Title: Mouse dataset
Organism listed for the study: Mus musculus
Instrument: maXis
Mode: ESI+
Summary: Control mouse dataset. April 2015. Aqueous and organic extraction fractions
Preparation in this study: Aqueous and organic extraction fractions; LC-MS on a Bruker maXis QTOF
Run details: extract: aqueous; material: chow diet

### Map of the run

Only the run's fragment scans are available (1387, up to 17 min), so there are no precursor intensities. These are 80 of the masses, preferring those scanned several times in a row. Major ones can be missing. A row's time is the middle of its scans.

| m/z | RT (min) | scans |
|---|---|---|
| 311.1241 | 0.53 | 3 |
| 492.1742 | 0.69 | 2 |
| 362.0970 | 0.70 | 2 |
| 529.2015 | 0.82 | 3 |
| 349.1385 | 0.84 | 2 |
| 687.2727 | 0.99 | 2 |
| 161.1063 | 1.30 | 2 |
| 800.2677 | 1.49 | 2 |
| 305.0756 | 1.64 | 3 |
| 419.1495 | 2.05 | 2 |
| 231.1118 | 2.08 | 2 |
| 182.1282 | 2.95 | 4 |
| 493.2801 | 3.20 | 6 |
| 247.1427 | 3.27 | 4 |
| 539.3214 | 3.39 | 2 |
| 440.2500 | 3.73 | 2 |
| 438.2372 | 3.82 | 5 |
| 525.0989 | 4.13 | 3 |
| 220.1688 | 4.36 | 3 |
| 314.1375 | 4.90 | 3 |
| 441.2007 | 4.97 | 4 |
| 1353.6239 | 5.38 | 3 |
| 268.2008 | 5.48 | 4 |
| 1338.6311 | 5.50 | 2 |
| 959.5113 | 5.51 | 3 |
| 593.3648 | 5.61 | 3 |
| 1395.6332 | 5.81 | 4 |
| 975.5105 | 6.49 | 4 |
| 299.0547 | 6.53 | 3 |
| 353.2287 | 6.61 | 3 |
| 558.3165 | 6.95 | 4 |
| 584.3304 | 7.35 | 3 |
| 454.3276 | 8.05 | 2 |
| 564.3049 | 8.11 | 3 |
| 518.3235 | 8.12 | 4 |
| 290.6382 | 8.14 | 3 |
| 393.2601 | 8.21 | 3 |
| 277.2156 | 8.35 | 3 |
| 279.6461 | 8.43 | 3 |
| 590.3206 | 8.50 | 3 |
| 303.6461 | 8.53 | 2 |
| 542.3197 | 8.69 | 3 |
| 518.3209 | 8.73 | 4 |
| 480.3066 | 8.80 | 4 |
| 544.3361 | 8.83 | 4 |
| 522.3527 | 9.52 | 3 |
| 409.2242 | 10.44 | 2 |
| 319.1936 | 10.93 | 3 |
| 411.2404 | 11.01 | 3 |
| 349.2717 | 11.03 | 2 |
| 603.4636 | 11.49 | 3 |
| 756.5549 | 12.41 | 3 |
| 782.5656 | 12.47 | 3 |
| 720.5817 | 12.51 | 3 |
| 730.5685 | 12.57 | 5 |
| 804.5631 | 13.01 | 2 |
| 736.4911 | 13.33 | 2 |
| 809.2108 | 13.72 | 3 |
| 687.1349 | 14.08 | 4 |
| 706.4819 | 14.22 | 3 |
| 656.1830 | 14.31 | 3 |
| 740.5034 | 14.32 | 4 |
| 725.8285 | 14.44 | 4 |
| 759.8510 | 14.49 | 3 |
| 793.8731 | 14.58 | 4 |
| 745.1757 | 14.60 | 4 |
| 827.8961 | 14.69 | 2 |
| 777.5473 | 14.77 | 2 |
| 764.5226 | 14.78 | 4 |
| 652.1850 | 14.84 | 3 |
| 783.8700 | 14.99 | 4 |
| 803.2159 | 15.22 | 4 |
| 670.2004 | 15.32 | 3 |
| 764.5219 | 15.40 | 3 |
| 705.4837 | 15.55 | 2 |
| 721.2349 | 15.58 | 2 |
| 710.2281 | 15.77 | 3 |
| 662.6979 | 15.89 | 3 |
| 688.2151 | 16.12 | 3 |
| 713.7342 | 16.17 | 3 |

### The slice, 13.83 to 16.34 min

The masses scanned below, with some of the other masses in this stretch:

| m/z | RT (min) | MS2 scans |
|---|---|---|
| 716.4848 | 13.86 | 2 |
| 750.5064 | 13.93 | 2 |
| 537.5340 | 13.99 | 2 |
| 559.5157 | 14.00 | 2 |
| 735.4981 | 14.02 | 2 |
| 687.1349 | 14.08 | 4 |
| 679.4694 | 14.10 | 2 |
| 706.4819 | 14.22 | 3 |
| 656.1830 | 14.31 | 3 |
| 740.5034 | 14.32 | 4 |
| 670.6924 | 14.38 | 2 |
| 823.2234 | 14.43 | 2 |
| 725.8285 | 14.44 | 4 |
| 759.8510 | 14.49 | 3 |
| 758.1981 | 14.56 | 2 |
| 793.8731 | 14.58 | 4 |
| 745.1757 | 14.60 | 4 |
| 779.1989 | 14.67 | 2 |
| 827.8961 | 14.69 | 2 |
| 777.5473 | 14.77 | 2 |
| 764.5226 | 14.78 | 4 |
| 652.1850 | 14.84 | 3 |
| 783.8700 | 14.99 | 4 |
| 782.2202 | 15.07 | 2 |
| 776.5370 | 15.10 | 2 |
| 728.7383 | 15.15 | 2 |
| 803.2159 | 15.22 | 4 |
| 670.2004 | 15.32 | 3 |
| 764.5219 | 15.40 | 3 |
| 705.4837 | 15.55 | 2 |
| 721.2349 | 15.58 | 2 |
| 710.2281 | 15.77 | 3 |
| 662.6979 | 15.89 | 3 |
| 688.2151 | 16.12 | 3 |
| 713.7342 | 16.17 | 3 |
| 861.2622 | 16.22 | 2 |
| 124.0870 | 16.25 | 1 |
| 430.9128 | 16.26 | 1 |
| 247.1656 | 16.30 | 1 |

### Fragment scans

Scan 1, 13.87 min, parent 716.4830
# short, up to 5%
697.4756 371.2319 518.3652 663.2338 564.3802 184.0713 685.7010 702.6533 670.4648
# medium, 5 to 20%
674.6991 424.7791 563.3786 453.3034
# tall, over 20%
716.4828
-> Tentative composition C38H71NO9P+.

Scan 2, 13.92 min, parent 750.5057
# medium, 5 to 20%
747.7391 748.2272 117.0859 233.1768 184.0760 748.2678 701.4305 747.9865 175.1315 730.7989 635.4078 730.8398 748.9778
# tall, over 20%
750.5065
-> Tentative composition C42H73NO8P+.

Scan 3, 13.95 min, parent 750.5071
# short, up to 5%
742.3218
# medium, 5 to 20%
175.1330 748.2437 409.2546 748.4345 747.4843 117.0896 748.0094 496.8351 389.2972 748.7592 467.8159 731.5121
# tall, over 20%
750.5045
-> Tentative composition C42H73NO8P+. This scan alone may not settle the call.

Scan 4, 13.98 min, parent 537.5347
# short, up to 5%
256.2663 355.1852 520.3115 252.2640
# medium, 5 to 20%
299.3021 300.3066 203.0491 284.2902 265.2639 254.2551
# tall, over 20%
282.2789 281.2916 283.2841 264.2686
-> Ion C34H69N2O2+, likely [M+H]+ of C34H68N2O2; structure open. This scan alone may not settle the call. Estimated probability 0.71.
Candidates for C34H68N2O2 [M+H]+, with the chance of each: N-[2-(hexadecanoylamino)ethyl]hexadecanamide, CCCCCCCCCCCCCCCC(=O)NCCNC(=O)CCCCCCCCCCCCCCC 25% | 2-hexyl-N-[2-(2-hexyldecanoylamino)ethyl]decanamide, CCCCCCCCC(CCCCCC)C(=O)NCCNC(=O)C(CCCCCC)CCCCCCCC 3% | not listed 72%
Fragment ions: 264.2686 = C18H34N+ | 265.2639 = C17H33N2+ | 282.2789 = C18H36NO+

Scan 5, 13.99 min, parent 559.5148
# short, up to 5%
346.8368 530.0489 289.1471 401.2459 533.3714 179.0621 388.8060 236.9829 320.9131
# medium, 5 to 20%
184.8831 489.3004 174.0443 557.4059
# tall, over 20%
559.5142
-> Appears at about the same time as scan 4, and the two masses fit one molecule, C34H68N2O2, as [M+H]+ there and [M+Na]+ here. That would make the ion C34H68N2NaO2+.

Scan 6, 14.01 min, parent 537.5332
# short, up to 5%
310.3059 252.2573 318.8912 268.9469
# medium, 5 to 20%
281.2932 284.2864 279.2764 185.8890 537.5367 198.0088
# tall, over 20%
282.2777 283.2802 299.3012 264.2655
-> Ion C34H69N2O2+, likely [M+H]+ of C34H68N2O2; structure open. This scan alone may not settle the call. Estimated probability 0.72.
Candidates for C34H68N2O2 [M+H]+, with the chance of each: N-[2-(hexadecanoylamino)ethyl]hexadecanamide, CCCCCCCCCCCCCCCC(=O)NCCNC(=O)CCCCCCCCCCCCCCC 26% | 2-hexyl-N-[2-(2-hexyldecanoylamino)ethyl]decanamide, CCCCCCCCC(CCCCCC)C(=O)NCCNC(=O)C(CCCCCC)CCCCCCCC 3% | not listed 71%
Fragment ions: 281.2932 = C18H37N2+ | 282.2777 = C18H36NO+ | 537.5367 = precursor

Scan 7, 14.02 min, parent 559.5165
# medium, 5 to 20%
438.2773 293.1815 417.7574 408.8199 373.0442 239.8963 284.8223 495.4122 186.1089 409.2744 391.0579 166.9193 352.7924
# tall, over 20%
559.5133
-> Elutes with scan 4, and the two masses fit one molecule, C34H68N2O2, as [M+H]+ there and [M+Na]+ here. So this ion is probably C34H68N2NaO2+.

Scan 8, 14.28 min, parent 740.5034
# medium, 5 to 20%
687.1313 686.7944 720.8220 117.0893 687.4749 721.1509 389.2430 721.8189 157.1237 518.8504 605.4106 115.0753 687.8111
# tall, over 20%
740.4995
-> Fragments with one fitting formula: 115.0753 C6H11O2+. No formula scored well. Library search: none.

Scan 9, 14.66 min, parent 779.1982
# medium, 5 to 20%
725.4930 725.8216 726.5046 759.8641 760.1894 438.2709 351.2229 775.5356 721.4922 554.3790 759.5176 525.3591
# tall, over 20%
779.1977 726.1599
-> Tentative composition C33H40NaO20+.

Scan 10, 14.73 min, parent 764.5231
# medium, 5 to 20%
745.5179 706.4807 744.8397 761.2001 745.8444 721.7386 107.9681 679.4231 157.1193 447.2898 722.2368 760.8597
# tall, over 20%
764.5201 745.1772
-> Tentative composition C43H75NO8P+. This scan alone may not settle the call.

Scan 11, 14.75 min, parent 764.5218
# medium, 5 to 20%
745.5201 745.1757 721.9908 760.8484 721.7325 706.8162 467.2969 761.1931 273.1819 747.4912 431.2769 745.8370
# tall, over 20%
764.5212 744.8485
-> Tentative composition C43H75NO8P+. This scan alone may not settle the call.

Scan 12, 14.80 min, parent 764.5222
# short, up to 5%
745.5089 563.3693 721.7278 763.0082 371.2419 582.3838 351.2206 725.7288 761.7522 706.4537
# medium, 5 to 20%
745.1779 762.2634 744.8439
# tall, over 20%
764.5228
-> Tentative composition C43H75NO8P+. This scan alone may not settle the call.

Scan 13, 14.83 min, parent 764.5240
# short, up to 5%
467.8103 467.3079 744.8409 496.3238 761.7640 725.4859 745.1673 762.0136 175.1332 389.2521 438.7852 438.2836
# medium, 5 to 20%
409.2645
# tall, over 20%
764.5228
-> Tentative composition C43H75NO8P+. This scan alone may not settle the call.

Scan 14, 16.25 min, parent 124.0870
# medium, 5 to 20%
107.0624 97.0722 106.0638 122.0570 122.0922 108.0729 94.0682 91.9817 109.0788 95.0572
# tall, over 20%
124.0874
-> Ion C6H10N3+, likely [M+H]+ of C6H9N3; structure open.

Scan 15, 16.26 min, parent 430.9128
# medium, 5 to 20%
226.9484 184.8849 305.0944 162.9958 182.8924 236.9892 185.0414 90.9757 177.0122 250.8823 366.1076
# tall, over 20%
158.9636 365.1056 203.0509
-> Reads as salt cluster ion. This scan alone may not settle the call. Estimated probability 0.78.

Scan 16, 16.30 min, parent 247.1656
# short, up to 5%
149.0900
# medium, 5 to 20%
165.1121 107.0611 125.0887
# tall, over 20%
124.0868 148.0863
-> Comes out with scan 14, and together they fit one molecule, C6H9N3, as [M+H]+ there and [2M+H]+ here. The ion is then C12H19N6+.
Fragment ions: 124.0868 = C6H10N3+ loss of C6H9N3 | 148.0863 = C8H10N3+ loss of C4H9N3 | 165.1121 = C8H13N4+ loss of C4H6N2

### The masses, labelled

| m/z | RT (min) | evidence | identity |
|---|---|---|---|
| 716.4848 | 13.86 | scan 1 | tentatively C38H71NO9P+, in a PEG-type series, so probably a contaminant |
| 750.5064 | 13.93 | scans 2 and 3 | tentatively C42H73NO8P+, in a PEG-type series, so probably a contaminant |
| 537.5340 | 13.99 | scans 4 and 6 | probably C34H68N2O2 [M+H]+ |
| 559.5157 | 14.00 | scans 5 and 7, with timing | probably [M+Na]+ of the molecule that gives 537.5340 (C34H68N2O2) |
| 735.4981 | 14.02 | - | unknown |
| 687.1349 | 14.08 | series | likely an ethoxylated polymer, one of a series with steps of C2H4O |
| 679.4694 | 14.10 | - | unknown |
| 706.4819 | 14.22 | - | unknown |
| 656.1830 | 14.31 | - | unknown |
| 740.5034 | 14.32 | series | likely an ethoxylated polymer, one of a series with steps of C2H4O |
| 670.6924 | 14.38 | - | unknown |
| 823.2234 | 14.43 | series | likely an ethoxylated polymer, one of a series with steps of C2H4O |
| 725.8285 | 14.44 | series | likely an ethoxylated polymer, one of a series with steps of C2H4O |
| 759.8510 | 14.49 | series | likely an ethoxylated polymer, one of a series with steps of C2H4O |
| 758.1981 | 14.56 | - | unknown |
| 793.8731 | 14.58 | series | likely an ethoxylated polymer, one of a series with steps of C2H4O |
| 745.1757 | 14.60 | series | likely an ethoxylated polymer, one of a series with steps of C2H4O |
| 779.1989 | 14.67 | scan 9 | tentatively C33H40NaO20+, in a PEG-type series, so probably a contaminant |
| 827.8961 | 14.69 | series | likely an ethoxylated polymer, one of a series with steps of C2H4O |
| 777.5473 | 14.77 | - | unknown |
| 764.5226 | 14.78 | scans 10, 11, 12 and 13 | tentatively C43H75NO8P+, in a PEG-type series, so probably a contaminant |
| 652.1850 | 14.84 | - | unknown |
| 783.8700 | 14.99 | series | likely an ethoxylated polymer, one of a series with steps of C2H4O |
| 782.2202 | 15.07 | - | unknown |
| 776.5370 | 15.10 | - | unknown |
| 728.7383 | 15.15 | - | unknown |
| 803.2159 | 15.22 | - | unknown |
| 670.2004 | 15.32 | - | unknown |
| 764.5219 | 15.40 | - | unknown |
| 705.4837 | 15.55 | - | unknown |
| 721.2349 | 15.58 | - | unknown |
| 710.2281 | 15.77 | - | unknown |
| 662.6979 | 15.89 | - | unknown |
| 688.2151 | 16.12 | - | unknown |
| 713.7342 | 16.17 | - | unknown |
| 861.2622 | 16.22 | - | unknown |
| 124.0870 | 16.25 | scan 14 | probably C6H9N3 [M+H]+ |
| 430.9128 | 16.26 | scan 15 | probably a salt cluster ion |
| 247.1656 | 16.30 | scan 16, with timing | probably [2M+H]+ of the molecule that gives 124.0870 (C6H9N3) |

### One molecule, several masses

- At 13.99 min, 2 masses probably come from one molecule, C34H68N2O2: 537.5340 [M+H]+ and 559.5157 [M+Na]+.
- At 16.25 min, 2 masses probably come from one molecule, C6H9N3: 124.0870 [M+H]+ and 247.1656 [2M+H]+.